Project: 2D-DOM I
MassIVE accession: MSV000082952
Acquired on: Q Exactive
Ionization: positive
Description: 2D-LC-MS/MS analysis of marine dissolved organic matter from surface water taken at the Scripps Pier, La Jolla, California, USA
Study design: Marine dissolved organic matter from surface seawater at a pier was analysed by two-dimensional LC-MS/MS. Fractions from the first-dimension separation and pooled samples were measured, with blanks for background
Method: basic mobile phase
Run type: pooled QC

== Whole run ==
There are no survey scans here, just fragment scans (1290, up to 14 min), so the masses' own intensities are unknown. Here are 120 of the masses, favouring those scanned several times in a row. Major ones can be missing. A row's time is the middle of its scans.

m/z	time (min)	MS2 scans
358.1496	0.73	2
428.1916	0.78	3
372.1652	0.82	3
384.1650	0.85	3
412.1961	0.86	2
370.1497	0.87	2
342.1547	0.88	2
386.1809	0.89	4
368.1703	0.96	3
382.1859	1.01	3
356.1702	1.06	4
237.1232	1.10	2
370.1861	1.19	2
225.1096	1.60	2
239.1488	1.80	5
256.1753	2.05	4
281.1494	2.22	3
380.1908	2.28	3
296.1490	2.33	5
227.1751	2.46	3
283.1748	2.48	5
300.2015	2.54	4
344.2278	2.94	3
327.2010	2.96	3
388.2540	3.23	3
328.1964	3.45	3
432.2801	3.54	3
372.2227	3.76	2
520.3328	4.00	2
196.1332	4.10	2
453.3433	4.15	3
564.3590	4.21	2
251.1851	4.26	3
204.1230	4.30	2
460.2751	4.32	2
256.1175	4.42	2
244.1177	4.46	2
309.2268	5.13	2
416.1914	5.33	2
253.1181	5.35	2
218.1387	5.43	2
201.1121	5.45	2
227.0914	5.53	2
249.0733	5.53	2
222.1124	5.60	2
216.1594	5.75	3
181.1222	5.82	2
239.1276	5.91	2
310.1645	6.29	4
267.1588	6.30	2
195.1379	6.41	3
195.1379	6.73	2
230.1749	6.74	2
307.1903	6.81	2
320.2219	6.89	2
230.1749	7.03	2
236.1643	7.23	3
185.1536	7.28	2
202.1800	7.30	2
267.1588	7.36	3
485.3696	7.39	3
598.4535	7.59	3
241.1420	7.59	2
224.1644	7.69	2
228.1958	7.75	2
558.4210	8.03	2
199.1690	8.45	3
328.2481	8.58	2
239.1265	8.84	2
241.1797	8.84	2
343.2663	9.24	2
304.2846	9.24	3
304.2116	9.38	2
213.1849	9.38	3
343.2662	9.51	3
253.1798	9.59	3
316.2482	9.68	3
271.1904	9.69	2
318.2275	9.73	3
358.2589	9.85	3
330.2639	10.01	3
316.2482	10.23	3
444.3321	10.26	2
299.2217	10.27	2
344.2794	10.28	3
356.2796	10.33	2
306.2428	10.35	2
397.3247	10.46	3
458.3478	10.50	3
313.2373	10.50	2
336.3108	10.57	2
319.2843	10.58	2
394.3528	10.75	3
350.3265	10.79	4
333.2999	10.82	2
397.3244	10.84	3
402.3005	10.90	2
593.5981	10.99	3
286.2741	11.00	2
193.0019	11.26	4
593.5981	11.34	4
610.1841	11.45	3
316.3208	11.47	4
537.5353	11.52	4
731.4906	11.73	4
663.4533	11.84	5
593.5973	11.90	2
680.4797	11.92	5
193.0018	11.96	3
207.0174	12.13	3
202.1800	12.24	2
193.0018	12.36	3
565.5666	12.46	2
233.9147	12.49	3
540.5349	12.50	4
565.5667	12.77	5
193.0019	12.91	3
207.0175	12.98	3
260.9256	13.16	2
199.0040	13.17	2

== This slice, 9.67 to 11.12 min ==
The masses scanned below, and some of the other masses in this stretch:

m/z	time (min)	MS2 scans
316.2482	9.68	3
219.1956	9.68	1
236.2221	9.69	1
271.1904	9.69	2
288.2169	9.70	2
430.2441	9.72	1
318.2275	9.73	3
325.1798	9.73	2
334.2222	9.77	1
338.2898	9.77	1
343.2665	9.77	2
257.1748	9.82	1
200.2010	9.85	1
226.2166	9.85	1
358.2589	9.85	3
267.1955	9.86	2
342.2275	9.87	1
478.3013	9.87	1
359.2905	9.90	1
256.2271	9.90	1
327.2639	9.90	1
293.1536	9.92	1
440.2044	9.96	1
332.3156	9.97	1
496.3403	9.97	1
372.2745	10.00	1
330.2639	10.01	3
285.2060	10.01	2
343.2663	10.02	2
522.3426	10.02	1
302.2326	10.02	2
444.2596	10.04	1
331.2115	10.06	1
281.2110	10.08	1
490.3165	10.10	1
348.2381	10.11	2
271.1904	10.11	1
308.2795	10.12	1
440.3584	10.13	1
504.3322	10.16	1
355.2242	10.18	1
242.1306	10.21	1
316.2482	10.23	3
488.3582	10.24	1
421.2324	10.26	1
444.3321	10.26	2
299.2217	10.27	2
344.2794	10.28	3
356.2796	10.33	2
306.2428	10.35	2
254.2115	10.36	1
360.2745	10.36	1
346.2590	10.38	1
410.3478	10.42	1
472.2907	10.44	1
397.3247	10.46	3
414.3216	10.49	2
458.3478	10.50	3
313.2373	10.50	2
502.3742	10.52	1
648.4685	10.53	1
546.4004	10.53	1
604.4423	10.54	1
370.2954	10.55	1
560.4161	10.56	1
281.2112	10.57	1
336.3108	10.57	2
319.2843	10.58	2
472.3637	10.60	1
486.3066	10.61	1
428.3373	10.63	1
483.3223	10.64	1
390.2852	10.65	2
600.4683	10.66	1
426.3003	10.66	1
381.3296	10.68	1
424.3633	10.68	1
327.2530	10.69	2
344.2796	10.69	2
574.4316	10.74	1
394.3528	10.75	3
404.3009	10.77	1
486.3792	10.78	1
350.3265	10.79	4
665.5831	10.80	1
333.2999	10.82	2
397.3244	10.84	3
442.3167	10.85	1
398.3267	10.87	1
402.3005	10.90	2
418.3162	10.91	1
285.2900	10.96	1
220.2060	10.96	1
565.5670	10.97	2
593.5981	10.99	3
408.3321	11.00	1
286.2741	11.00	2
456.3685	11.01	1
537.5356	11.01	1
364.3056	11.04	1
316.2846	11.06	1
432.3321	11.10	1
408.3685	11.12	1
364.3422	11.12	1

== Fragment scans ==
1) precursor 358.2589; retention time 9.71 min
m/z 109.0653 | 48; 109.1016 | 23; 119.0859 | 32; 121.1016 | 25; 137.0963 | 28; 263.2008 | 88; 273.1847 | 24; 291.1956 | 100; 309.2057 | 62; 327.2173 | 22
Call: The ion is C19H36NO5+. (p = 1.00).
Assigned peaks: 327.2173 = C18H31O5+ (loss of CH5N) | 309.2057 = C18H29O4+ | 291.1956 = C18H27O3+ | 273.1847 = C18H25O2+ | 263.2008 = C17H27O2+ | 137.0963 = C9H13O+ | 121.1016 = C9H13+ | 119.0859 = C9H11+ | 109.1016 = C8H13+ | 109.0653 = C7H9O+

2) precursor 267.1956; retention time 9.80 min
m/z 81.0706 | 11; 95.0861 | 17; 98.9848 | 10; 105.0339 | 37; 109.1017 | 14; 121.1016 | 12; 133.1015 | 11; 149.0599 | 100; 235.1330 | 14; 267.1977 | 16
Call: The ion is C16H27O3+.

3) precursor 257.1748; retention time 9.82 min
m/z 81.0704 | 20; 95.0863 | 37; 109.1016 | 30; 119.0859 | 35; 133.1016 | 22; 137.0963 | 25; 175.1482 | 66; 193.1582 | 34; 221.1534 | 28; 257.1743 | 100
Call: C14H25O4+; most likely C14H24O4 as [M+H]+. No structure assigned. (p = 0.93). Likely class: Fatty Acyls.
Assigned peaks: 257.1743 = C14H25O4+ precursor | 221.1534 = C14H21O2+ (loss of 2 H2O) | 193.1582 = C13H21O+ (loss of CH2O2 + H2O) | 175.1482 = C13H19+ | 137.0963 = C9H13O+ (loss of C5H12O3) | 133.1016 = C10H13+ | 119.0859 = C9H11+ | 109.1016 = C8H13+ (loss of C6H12O4) | 95.0863 = C7H11+ (loss of C7H14O4) | 81.0704 = C6H9+ (loss of C8H16O4)

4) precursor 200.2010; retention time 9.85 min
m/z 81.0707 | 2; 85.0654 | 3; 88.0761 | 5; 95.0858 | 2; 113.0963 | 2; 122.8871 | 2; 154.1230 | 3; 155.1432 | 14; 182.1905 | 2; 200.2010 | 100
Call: C12H26NO+; most likely C12H25NO as [M+H]+. No structure assigned. (p = 0.96).
Assigned peaks: 200.2010 = C12H26NO+ precursor | 182.1905 = C12H24N+ (loss of H2O) | 155.1432 = C10H19O+ (loss of C2H7N) | 113.0963 = C7H13O+ (loss of C5H13N) | 95.0858 = C7H11+ | 88.0761 = C4H10NO+ (loss of C8H16) | 85.0654 = C5H9O+ (loss of C7H17N) | 81.0707 = C6H9+
Structure candidates for C12H25NO [M+H]+, most likely first: Dodecanamide, CCCCCCCCCCCC(N)=O: 46% | not listed: 54%

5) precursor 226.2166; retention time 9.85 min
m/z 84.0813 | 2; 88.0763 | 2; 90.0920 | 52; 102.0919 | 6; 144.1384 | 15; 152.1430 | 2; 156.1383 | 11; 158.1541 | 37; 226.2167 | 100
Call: The ion is C14H28NO+. (p = 0.99).
Assigned peaks: 226.2167 = C14H28NO+ precursor | 158.1541 = C9H20NO+ (loss of C5H8) | 156.1383 = C9H18NO+ (loss of C5H10) | 152.1430 = C10H18N+ (loss of C4H10O) | 144.1384 = C8H18NO+ (loss of C6H10) | 102.0919 = C5H12NO+ (loss of C9H16) | 90.0920 = C4H12NO+ (loss of C10H16) | 88.0763 = C4H10NO+ (loss of C10H18) | 84.0813 = C5H10N+ (loss of C9H18O)

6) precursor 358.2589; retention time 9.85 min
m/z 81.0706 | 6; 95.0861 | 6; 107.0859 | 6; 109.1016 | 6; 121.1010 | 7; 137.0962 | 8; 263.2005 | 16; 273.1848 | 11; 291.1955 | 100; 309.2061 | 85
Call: C19H36NO5+; most likely C19H32O5 as [M+NH4]+. No structure assigned. (p = 0.95).
Assigned peaks: 309.2061 = C18H29O4+ | 291.1955 = C18H27O3+ | 273.1848 = C18H25O2+ | 263.2005 = C17H27O2+ | 137.0962 = C9H13O+ | 121.1010 = C9H13+ | 109.1016 = C8H13+ | 107.0859 = C8H11+ | 95.0861 = C7H11+ | 81.0706 = C6H9+

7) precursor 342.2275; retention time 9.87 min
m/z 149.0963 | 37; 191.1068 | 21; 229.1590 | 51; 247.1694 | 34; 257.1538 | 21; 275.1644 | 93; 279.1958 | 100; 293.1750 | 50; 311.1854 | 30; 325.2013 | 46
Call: C18H32NO5+; most likely C18H28O5 as [M+NH4]+. No structure assigned. (p = 0.99).
Assigned peaks: 325.2013 = C18H29O5+ (loss of NH3) | 311.1854 = C17H27O5+ (loss of CH5N) | 293.1750 = C17H25O4+ | 279.1958 = C17H27O3+ (loss of CH5NO2) | 275.1644 = C17H23O3+ | 257.1538 = C17H21O2+ | 247.1694 = C16H23O2+ | 229.1590 = C16H21O+ | 149.0963 = C10H13O+ (loss of C8H19NO4)

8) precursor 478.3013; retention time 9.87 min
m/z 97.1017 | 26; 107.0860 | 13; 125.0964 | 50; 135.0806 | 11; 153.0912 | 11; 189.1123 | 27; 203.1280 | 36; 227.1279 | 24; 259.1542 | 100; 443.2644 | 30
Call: Best ion formula, uncertain: C23H44NO9+.
Assigned peaks: 443.2644 = C23H39O8+ (loss of H2O + NH3) | 259.1542 = C13H23O5+ | 227.1279 = C12H19O4+ | 203.1280 = C10H19O4+ | 189.1123 = C9H17O4+ | 153.0912 = C9H13O2+ | 135.0806 = C9H11O+ | 125.0964 = C8H13O+ | 107.0860 = C8H11+ | 97.1017 = C7H13+

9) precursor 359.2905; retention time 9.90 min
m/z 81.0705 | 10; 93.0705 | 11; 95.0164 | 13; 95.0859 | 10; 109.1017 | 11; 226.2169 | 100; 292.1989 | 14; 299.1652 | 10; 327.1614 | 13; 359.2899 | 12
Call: Best ion formula, uncertain: C19H39N2O4+. (p = 0.57).
Assigned peaks: 359.2899 = C19H39N2O4+ precursor | 226.2169 = C14H28NO+ (loss of C5H11NO3) | 109.1017 = C8H13+ | 95.0859 = C7H11+ | 93.0705 = C7H9+ | 81.0705 = C6H9+
Structure candidates for C19H38N2O4 [M+H]+, most likely first: CCCCCCCCCCCC(=O)NCCN(CCO)CCC(=O)O: 49% | not listed: 51%

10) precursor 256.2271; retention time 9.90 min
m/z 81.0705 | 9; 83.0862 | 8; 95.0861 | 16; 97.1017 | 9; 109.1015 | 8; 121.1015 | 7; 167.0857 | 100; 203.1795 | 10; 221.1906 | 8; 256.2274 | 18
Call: The ion is C15H30NO2+. A better scan would help confirm this. Much of the strong signal is not assigned to this ion.

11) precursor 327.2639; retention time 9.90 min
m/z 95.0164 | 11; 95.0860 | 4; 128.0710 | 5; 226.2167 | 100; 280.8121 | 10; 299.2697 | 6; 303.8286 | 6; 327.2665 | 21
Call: C18H35N2O3+; most likely C18H34N2O3 as [M+H]+. No structure assigned. (p = 0.79).
Assigned peaks: 327.2665 = C18H35N2O3+ precursor | 299.2697 = C17H35N2O2+ (loss of CO) | 226.2167 = C14H28NO+ (loss of C4H7NO2) | 128.0710 = C6H10NO2+ (loss of C12H25NO) | 95.0860 = C7H11+

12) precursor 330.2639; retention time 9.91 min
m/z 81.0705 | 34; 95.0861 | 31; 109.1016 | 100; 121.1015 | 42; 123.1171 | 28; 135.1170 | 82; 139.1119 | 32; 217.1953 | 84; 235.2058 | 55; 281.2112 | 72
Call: C18H36NO4+; most likely C18H32O4 as [M+NH4]+. No structure assigned. (p = 0.99).
Assigned peaks: 281.2112 = C17H29O3+ | 235.2058 = C16H27O+ | 217.1953 = C16H25+ | 139.1119 = C9H15O+ (loss of C9H21NO3) | 135.1170 = C10H15+ | 123.1171 = C9H15+ | 121.1015 = C9H13+ | 109.1016 = C8H13+ | 95.0861 = C7H11+ | 81.0705 = C6H9+

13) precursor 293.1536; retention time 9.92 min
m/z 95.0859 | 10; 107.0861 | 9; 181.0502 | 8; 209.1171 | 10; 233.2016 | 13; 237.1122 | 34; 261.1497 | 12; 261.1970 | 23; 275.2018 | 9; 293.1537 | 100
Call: By mass alone: 107.0861 C8H11+, 95.0859 C7H11+. No formula scored well. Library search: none.

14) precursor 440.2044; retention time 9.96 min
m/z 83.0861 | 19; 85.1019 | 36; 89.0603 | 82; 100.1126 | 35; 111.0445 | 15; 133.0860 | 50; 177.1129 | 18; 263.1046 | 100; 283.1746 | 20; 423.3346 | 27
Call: By mass alone: 133.0860 C6H13O3+, 111.0445 C6H7O2+, 100.1126 C6H14N+, 89.0603 C4H9O2+, 83.0861 C6H11+. No formula scored well. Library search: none.

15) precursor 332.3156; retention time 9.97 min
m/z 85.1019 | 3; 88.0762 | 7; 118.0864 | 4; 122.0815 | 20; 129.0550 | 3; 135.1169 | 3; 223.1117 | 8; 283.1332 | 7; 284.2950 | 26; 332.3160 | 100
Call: Best ion formula, uncertain: C19H42NO3+. (p = 0.84).
Assigned peaks: 332.3160 = C19H42NO3+ precursor | 284.2950 = C18H38NO+ (loss of CH4O2) | 135.1169 = C10H15+ | 85.1019 = C6H13+

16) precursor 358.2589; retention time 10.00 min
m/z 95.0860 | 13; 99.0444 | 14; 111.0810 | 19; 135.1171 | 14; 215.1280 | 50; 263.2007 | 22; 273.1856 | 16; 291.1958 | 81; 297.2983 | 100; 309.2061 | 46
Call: C19H36NO5+; most likely C19H32O5 as [M+NH4]+. No structure assigned. (p = 0.96).
Assigned peaks: 309.2061 = C18H29O4+ | 291.1958 = C18H27O3+ | 273.1856 = C18H25O2+ | 263.2007 = C17H27O2+ | 215.1280 = C11H19O4+ (loss of C8H17NO) | 135.1171 = C10H15+ | 111.0810 = C7H11O+ | 99.0444 = C5H7O2+ | 95.0860 = C7H11+

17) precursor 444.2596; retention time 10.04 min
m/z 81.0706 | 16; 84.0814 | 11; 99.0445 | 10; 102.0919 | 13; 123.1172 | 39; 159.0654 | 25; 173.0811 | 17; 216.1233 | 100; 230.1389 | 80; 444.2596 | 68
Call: Best ion formula, uncertain: C22H38NO8+. (p = 0.69).
Assigned peaks: 444.2596 = C22H38NO8+ precursor | 230.1389 = C11H20NO4+ | 216.1233 = C10H18NO4+ | 173.0811 = C8H13O4+ | 159.0654 = C7H11O4+ | 123.1172 = C9H15+ | 102.0919 = C5H12NO+ | 99.0445 = C5H7O2+ | 84.0814 = C5H10N+ | 81.0706 = C6H9+
Structure candidates for C22H37NO8 [M+H]+, most likely first: CCOC(=O)CCC(=O)OCCN1C(C)(C)CC(OC(=O)CCC(=O)OC)CC1(C)C (in silico): 12% | not listed: 88%

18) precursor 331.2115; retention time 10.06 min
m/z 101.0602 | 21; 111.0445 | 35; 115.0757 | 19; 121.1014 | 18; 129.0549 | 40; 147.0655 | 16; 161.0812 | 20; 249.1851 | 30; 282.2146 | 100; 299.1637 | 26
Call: C17H31O6+; most likely C17H30O6 as [M+H]+. No structure assigned. (p = 0.90).
Assigned peaks: 249.1851 = C16H25O2+ | 161.0812 = C7H13O4+ (loss of C10H18O2) | 147.0655 = C6H11O4+ (loss of C11H20O2) | 129.0549 = C6H9O3+ | 121.1014 = C9H13+ | 115.0757 = C6H11O2+ | 111.0445 = C6H7O2+ | 101.0602 = C5H9O2+

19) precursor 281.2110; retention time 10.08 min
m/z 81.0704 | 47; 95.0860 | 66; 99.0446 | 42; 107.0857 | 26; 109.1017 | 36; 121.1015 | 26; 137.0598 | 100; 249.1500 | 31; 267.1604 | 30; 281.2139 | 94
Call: Candidate ion formulas, none certain: C17H29O3+ 0.80. Under C17H29O3+: fragment formulas: 137.0598 C8H9O2+, 121.1015 C9H13+, 109.1017 C8H13+, 107.0857 C8H11+, 99.0446 C5H7O2+, 95.0860 C7H11+, 81.0704 C6H9+. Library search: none.

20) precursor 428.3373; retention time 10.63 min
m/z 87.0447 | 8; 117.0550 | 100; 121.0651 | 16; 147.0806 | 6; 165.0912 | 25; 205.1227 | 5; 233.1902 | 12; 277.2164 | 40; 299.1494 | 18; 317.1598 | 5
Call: Best ion formula, uncertain: C24H46NO5+. A better scan would help confirm this. (p = 0.80).
Assigned peaks: 233.1902 = C16H25O+ | 205.1227 = C13H17O2+ | 165.0912 = C10H13O2+ | 147.0806 = C10H11O+ | 121.0651 = C8H9O+ | 117.0550 = C5H9O3+ | 87.0447 = C4H7O2+

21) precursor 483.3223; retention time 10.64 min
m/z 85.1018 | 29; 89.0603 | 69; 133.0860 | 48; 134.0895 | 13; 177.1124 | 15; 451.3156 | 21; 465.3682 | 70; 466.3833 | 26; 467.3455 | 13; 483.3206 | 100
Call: By mass alone: 133.0860 C6H13O3+, 89.0603 C4H9O2+, 85.1018 C6H13+. No formula scored well. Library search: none.

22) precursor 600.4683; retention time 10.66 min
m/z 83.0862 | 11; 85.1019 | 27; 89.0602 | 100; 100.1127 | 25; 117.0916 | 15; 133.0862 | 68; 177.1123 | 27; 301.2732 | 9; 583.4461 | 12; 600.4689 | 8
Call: The ion is C30H66NO10+. (p = 0.97). Likely class: Organooxygen compounds. A better scan would help confirm this.
Assigned peaks: 600.4689 = C30H66NO10+ precursor | 177.1123 = C8H17O4+ | 133.0862 = C6H13O3+ | 117.0916 = C6H13O2+ | 89.0602 = C4H9O2+ | 85.1019 = C6H13+ | 83.0862 = C6H11+

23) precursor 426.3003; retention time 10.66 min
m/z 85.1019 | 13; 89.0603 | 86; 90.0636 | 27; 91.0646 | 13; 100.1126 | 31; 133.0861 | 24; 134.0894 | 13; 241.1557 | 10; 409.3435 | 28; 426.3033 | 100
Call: Best ion formula, uncertain: C27H40NO3+. (p = 0.66).
Assigned peaks: 426.3033 = C27H40NO3+ precursor | 100.1126 = C6H14N+ | 85.1019 = C6H13+

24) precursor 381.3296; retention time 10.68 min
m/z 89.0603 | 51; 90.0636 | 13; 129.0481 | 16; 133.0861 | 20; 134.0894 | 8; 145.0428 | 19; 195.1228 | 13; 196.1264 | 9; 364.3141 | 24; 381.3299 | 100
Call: By mass alone: 133.0861 C6H13O3+, 89.0603 C4H9O2+. No formula scored well. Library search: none.

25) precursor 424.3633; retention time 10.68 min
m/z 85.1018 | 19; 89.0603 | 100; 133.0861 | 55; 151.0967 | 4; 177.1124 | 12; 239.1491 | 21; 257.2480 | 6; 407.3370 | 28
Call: [M+NH4]+ of C22H46O6; probably Laureth-5, CCCCCCCCCCCCOCCOCCOCCOCCOCCO or a near isomer. (p = 0.82). Likely class: Organooxygen compounds.
Assigned peaks: 407.3370 = C22H47O6+ (loss of NH3) | 239.1491 = C10H23O6+ (loss of C12H27N) | 151.0967 = C6H15O4+ | 85.1018 = C6H13+

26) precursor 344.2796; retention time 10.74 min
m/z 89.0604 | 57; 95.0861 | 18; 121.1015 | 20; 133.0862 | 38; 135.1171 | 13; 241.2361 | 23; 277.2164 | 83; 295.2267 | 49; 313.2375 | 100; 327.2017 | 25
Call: Best ion formula, uncertain: C19H38NO4+. Another ion of the same compound would help confirm this. (p = 0.71).
Assigned peaks: 313.2375 = C18H33O4+ (loss of CH5N) | 295.2267 = C18H31O3+ | 277.2164 = C18H29O2+ | 135.1171 = C10H15+ | 121.1015 = C9H13+ | 95.0861 = C7H11+

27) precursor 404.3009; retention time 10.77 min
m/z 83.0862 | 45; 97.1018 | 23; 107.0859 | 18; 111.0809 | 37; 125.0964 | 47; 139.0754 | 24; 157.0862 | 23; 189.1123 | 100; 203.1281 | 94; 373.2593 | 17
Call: C21H42NO6+; most likely C21H38O6 as [M+NH4]+. No structure assigned. (p = 0.89).
Assigned peaks: 373.2593 = C20H37O6+ (loss of CH5N) | 203.1281 = C10H19O4+ | 189.1123 = C9H17O4+ | 157.0862 = C8H13O3+ | 139.0754 = C8H11O2+ | 125.0964 = C8H13O+ | 111.0809 = C7H11O+ | 107.0859 = C8H11+ | 97.1018 = C7H13+ | 83.0862 = C6H11+

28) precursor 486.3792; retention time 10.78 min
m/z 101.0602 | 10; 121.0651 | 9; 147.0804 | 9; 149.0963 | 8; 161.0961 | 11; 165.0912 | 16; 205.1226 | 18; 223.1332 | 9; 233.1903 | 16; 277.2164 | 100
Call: Candidate ion formulas, none certain: C27H52NO6+ 0.82. Under C27H52NO6+: fragment formulas: 233.1903 C16H25O+, 223.1332 C13H19O3+, 205.1226 C13H17O2+, 165.0912 C10H13O2+, 161.0961 C11H13O+, 149.0963 C10H13O+, 147.0804 C10H11O+, 121.0651 C8H9O+, 101.0602 C5H9O2+. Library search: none.

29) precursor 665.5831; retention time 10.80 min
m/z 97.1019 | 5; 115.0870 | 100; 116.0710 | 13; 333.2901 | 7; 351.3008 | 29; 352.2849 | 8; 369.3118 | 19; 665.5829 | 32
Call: C40H77N2O5+; most likely C40H76N2O5 as [M+H]+. No structure assigned. (p = 0.93). Likely class: Carboxylic acids and derivatives.
Assigned peaks: 665.5829 = C40H77N2O5+ precursor | 369.3118 = C21H41N2O3+ | 352.2849 = C21H38NO3+ | 351.3008 = C21H39N2O2+ | 333.2901 = C21H37N2O+ | 116.0710 = C5H10NO2+ | 115.0870 = C5H11N2O+ | 97.1019 = C7H13+
Structure candidates for C40H76N2O5 [M+H]+, most likely first: CCCCCCCCCCCCCC(CC(=O)NC(CCCN)C(=O)O)OC(=O)CCCCCCCCCC1CC1CCCCCC: 28% | CCCCCCCCCC=CCCCCCCCC(=O)OC(CCCCCCCC)CCCCCCC(=O)NC(CCCN)C(=O)O: 15% | not listed: 57%

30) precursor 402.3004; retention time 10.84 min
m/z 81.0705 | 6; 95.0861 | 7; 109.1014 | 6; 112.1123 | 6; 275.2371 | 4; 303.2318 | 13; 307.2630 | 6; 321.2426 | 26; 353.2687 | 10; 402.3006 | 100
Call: C25H40NO3+; most likely C25H39NO3 as [M+H]+. No structure assigned. (p = 0.85).
Assigned peaks: 402.3006 = C25H40NO3+ precursor | 321.2426 = C20H33O3+ (loss of C5H7N) | 307.2630 = C20H35O2+ (loss of C5H5NO) | 303.2318 = C20H31O2+ (loss of C5H9NO) | 275.2371 = C19H31O+ (loss of C6H9NO2) | 112.1123 = C7H14N+ | 109.1014 = C8H13+ | 95.0861 = C7H11+ | 81.0705 = C6H9+

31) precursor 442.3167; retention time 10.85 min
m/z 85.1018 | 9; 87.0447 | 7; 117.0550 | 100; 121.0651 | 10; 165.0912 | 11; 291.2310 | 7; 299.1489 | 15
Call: Tentatively CCCCCCCCCc1ccc(OCCOCCOCCOCC(=O)OC)cc1 or a related isomer (C24H40O6, [M+NH4]+). (p = 0.52). Likely class: Phenol ethers.
Assigned peaks: 299.1489 = C15H23O6+ (loss of C9H21N) | 165.0912 = C10H13O2+ | 121.0651 = C8H9O+ | 117.0550 = C5H9O3+ | 87.0447 = C4H7O2+ | 85.1018 = C6H13+
Structure candidates for C24H40O6 [M+NH4]+, most likely first: CCCCCCCCCc1ccc(OCCOCCOCCOCC(=O)OC)cc1: 43% | CCCCCCC(C)(C)c1ccc(OCCOCCOCCOCC(=O)OC)cc1 (in silico): 4% | not listed: 53%

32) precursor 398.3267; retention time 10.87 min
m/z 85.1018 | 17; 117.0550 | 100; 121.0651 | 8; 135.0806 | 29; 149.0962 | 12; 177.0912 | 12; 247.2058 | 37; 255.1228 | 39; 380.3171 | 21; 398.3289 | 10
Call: Best ion formula, uncertain: C23H44NO4+. (p = 0.80).
Assigned peaks: 398.3289 = C23H44NO4+ precursor | 380.3171 = C23H42NO3+ (loss of H2O) | 177.0912 = C11H13O2+ | 149.0962 = C10H13O+ | 135.0806 = C9H11O+ | 121.0651 = C8H9O+ | 117.0550 = C5H9O3+ | 85.1018 = C6H13+

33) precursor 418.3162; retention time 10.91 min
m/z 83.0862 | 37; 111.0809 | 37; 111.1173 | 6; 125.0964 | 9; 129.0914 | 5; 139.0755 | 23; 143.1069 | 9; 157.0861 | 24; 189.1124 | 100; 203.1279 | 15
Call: C22H44NO6+; most likely C22H40O6 as [M+NH4]+. No structure assigned. (p = 0.87).
Assigned peaks: 203.1279 = C10H19O4+ | 189.1124 = C9H17O4+ | 157.0861 = C8H13O3+ | 143.1069 = C8H15O2+ | 139.0755 = C8H11O2+ | 129.0914 = C7H13O2+ | 125.0964 = C8H13O+ | 111.1173 = C8H15+ | 111.0809 = C7H11O+ | 83.0862 = C6H11+

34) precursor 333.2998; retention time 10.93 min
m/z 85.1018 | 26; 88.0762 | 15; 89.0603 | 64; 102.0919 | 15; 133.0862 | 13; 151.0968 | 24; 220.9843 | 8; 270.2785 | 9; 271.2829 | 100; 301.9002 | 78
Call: Best ion formula, uncertain: C19H41O4+.

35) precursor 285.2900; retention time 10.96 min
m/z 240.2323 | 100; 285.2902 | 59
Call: [M+H]+ of C17H36N2O; probably N-[3-(Dimethylamino)propyl]dodecanamide, CCCCCCCCCCCC(=O)NCCCN(C)C or a near isomer. (p = 0.89). Likely class: Fatty Acyls.
Assigned peaks: 285.2902 = C17H37N2O+ precursor | 240.2323 = C15H30NO+ (loss of C2H7N)

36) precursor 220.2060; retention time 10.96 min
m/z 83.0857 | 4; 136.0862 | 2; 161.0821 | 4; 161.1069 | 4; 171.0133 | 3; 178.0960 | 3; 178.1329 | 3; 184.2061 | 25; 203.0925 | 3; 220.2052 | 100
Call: Best ion formula, uncertain: C15H26N+.

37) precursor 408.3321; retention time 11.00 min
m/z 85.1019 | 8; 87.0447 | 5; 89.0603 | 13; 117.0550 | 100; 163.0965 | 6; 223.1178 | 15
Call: [M+NH4]+ of C21H42O6; probably methyl 2-[2-[2-(2-dodecoxyethoxy)ethoxy]ethoxy]acetate, CCCCCCCCCCCCOCCOCCOCCOCC(=O)OC or a near isomer. (p = 0.73). Likely class: Carboxylic acids and derivatives.
Assigned peaks: 223.1178 = C9H19O6+ (loss of C12H27N) | 163.0965 = C7H15O4+ | 117.0550 = C5H9O3+ | 87.0447 = C4H7O2+ | 85.1019 = C6H13+

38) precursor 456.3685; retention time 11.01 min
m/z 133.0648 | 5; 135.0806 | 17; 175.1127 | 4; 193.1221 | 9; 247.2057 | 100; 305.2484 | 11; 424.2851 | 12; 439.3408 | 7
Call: C26H50NO5+; most likely C26H46O5 as [M+NH4]+. No structure assigned. (p = 0.85). Likely class: Benzene and substituted derivatives.
Assigned peaks: 247.2057 = C17H27O+ | 193.1221 = C12H17O2+ | 175.1127 = C12H15O+ | 135.0806 = C9H11O+ | 133.0648 = C9H9O+
Structure candidates for C26H46O5 [M+NH4]+, most likely first: CC(O)COC(C)COC(C)COC(C)COc1ccc(C(C)(C)CC(C)(C)C)cc1 (in silico): 11% | not listed: 89%

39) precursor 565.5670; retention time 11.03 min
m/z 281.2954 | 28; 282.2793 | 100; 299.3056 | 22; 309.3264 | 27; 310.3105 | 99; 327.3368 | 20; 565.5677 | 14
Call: [M+H]+ of C36H72N2O2; probably N-[2-(hexadecanoylamino)ethyl]octadecanamide, CCCCCCCCCCCCCCCCCC(=O)NCCNC(=O)CCCCCCCCCCCCCCC or a near isomer. (p = 0.73). Likely class: Fatty Acyls.
Assigned peaks: 565.5677 = C36H73N2O2+ precursor | 327.3368 = C20H43N2O+ | 310.3105 = C20H40NO+ | 309.3264 = C20H41N2+ | 299.3056 = C18H39N2O+ | 282.2793 = C18H36NO+ | 281.2954 = C18H37N2+

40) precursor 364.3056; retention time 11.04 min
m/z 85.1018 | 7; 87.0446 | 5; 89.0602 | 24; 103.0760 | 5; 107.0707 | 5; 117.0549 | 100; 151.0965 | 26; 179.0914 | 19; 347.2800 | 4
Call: Tentatively methyl 2-[2-(2-dodecoxyethoxy)ethoxy]acetate, CCCCCCCCCCCCOCCOCCOCC(=O)OC or a related isomer (C19H38O5, [M+NH4]+). (p = 0.55).
Assigned peaks: 347.2800 = C19H39O5+ (loss of NH3) | 179.0914 = C7H15O5+ (loss of C12H27N) | 151.0965 = C6H15O4+ | 117.0549 = C5H9O3+ | 107.0707 = C4H11O3+ | 103.0760 = C5H11O2+ | 87.0446 = C4H7O2+ | 85.1018 = C6H13+

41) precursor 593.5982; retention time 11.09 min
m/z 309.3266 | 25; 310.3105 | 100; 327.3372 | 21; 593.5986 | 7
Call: [M+H]+ of C38H76N2O2; probably CCCCCCCCCCCCCCCCCC(=O)NCCNC(=O)CCCCCCCCCCCCCCCCC or a near isomer. (p = 0.75). Likely class: Fatty Acyls.
Assigned peaks: 593.5986 = C38H77N2O2+ precursor | 327.3372 = C20H43N2O+ | 310.3105 = C20H40NO+ | 309.3266 = C20H41N2+

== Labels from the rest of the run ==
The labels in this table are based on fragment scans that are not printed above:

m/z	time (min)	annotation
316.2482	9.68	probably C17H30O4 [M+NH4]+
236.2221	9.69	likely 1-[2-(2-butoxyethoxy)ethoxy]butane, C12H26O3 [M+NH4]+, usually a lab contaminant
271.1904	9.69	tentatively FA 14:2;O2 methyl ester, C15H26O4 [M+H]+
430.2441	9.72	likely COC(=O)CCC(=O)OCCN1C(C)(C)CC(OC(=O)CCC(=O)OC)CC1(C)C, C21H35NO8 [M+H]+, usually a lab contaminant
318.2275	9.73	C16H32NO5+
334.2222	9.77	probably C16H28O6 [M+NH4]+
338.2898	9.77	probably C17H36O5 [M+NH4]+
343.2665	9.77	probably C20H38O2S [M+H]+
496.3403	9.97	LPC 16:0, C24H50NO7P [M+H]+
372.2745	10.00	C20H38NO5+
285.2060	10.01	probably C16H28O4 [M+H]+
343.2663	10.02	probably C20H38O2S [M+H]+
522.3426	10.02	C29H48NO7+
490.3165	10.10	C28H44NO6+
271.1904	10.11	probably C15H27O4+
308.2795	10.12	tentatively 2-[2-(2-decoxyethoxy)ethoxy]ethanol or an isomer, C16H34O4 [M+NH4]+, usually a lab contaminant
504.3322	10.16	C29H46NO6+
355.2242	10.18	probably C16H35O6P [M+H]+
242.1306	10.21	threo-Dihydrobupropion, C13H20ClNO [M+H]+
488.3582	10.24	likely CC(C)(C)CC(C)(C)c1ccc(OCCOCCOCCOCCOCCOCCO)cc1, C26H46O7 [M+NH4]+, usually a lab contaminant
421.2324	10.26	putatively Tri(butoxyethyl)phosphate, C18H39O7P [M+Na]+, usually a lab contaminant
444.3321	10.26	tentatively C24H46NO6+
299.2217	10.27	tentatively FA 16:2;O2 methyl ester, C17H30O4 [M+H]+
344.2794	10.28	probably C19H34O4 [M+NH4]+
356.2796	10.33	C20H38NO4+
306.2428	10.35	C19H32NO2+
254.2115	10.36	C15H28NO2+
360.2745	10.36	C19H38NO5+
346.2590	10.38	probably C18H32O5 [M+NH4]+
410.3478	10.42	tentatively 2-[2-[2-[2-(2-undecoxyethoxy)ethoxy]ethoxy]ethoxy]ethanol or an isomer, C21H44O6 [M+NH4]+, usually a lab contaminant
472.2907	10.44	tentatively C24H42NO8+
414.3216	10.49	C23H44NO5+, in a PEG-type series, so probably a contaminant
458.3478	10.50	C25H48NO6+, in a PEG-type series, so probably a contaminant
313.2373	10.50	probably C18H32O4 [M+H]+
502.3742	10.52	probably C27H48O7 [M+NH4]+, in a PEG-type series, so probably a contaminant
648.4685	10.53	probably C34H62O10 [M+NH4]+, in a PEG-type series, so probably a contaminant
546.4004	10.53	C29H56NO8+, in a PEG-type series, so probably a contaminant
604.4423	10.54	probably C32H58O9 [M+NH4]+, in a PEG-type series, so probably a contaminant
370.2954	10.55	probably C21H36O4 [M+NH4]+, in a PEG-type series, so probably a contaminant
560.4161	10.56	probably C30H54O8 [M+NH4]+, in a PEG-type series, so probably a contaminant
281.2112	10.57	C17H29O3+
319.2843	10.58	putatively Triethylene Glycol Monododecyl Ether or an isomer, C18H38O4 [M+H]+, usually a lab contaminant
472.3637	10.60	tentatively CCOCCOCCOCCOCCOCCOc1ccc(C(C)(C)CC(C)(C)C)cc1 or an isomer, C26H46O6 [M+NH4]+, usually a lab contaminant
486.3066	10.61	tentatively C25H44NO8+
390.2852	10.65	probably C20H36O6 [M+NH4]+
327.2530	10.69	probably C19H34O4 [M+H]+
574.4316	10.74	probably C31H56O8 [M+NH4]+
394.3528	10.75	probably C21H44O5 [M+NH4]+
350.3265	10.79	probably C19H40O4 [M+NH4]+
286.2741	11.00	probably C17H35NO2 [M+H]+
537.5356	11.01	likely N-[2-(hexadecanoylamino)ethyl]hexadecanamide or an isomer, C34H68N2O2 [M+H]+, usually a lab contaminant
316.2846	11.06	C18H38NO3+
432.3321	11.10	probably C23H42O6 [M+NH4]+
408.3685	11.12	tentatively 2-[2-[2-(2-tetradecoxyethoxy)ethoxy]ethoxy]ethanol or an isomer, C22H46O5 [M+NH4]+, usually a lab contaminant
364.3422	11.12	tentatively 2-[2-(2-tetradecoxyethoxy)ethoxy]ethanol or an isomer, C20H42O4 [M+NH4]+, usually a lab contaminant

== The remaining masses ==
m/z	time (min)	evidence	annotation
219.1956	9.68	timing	probably [M+H]+ of the molecule that gives 236.2221 (likely 1-[2-(2-butoxyethoxy)ethoxy]butane), usually a lab contaminant
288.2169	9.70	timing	probably [M+NH4]+ of the molecule that gives 271.1904 (tentatively FA 14:2;O2 methyl ester)
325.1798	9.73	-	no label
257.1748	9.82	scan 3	probably C14H24O4 [M+H]+
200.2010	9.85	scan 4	probably C12H25NO [M+H]+, in a PEG-type series, so probably a contaminant
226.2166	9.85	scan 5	C14H28NO+
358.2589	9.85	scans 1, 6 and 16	probably C19H32O5 [M+NH4]+
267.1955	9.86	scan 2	probably C16H27O3+
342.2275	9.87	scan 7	probably C18H28O5 [M+NH4]+
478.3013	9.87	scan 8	tentatively C23H44NO9+
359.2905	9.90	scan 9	tentatively C19H39N2O4+
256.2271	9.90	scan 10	probably C15H30NO2+ (the spectrum may be mixed)
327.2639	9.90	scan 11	probably C18H34N2O3 [M+H]+
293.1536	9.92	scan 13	no label
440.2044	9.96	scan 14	no label
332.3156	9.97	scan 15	tentatively C19H42NO3+
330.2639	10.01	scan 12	probably C18H32O4 [M+NH4]+
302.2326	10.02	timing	probably [M+NH4]+ of the molecule that gives 285.2060 (C16H28O4)
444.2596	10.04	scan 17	tentatively C22H38NO8+
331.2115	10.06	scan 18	probably C17H30O6 [M+H]+
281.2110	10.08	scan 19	no label
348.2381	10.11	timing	probably [M+NH4]+ of the molecule that gives 331.2115 (C17H30O6)
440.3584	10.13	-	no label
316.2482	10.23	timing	probably [M+NH4]+ of the molecule that gives 299.2217 (tentatively FA 16:2;O2 methyl ester)
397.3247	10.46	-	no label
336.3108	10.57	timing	probably [M+NH4]+ of the molecule that gives 319.2843 (putatively Triethylene Glycol Monododecyl Ether or an isomer), usually a lab contaminant
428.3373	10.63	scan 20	tentatively C24H46NO5+, in a PEG-type series, so probably a contaminant
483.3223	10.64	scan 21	no label
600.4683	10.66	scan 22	probably C30H66NO10+
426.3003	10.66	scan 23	tentatively C27H40NO3+
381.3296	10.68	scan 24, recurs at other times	no label (perhaps background, or a peak's tail)
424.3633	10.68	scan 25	likely Laureth-5 or an isomer, C22H46O6 [M+NH4]+, usually a lab contaminant
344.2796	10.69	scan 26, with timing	probably [M+NH4]+ of the molecule that gives 327.2530 (C19H34O4)
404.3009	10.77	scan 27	probably C21H38O6 [M+NH4]+
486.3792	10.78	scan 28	no label
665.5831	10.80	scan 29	probably C40H76N2O5 [M+H]+
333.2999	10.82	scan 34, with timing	probably [M+H]+ of the molecule that gives 350.3265 (C19H40O4)
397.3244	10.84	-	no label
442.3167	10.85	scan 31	tentatively CCCCCCCCCc1ccc(OCCOCCOCCOCC(=O)OC)cc1 or an isomer, C24H40O6 [M+NH4]+, usually a lab contaminant
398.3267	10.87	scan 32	tentatively C23H44NO4+
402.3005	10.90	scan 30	probably C25H39NO3 [M+H]+
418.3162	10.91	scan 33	probably C22H40O6 [M+NH4]+
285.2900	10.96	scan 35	likely N-[3-(Dimethylamino)propyl]dodecanamide or an isomer, C17H36N2O [M+H]+, usually a lab contaminant
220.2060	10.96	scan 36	tentatively C15H26N+
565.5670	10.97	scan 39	likely N-[2-(hexadecanoylamino)ethyl]octadecanamide or an isomer, C36H72N2O2 [M+H]+, usually a lab contaminant
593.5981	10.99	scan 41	likely CCCCCCCCCCCCCCCCCC(=O)NCCNC(=O)CCCCCCCCCCCCCCCCC or an isomer, C38H76N2O2 [M+H]+, usually a lab contaminant
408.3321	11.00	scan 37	likely methyl 2-[2-[2-(2-dodecoxyethoxy)ethoxy]ethoxy]acetate or an isomer, C21H42O6 [M+NH4]+, usually a lab contaminant
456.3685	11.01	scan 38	probably C26H46O5 [M+NH4]+
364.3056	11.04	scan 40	tentatively methyl 2-[2-(2-dodecoxyethoxy)ethoxy]acetate or an isomer, C19H38O5 [M+NH4]+, usually a lab contaminant

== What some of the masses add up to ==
- At 9.69 min, 2 masses probably come from one molecule, likely 1-[2-(2-butoxyethoxy)ethoxy]butane (C12H26O3), usually a lab contaminant: 236.2221 [M+NH4]+ and 219.1956 [M+H]+.
- At 9.69 min, 2 masses probably come from one molecule, tentatively FA 14:2;O2 methyl ester (C15H26O4): 271.1904 [M+H]+ and 288.2169 [M+NH4]+.
- At 10.01 min, 2 masses probably come from one molecule, C16H28O4: 285.2060 [M+H]+ and 302.2326 [M+NH4]+.
- At 10.06 min, 2 masses probably come from one molecule, C17H30O6: 331.2115 [M+H]+ and 348.2381 [M+NH4]+.
- At 10.27 min, 2 masses probably come from one molecule, tentatively FA 16:2;O2 methyl ester (C17H30O4): 299.2217 [M+H]+ and 316.2482 [M+NH4]+.
- At 10.58 min, 2 masses probably come from one molecule, putatively Triethylene Glycol Monododecyl Ether or an isomer (C18H38O4), usually a lab contaminant: 319.2843 [M+H]+ and 336.3108 [M+NH4]+.
- At 10.69 min, 2 masses probably come from one molecule, C19H34O4: 327.2530 [M+H]+ and 344.2796 [M+NH4]+.
- At 10.79 min, 2 masses probably come from one molecule, C19H40O4: 350.3265 [M+NH4]+ and 333.2999 [M+H]+.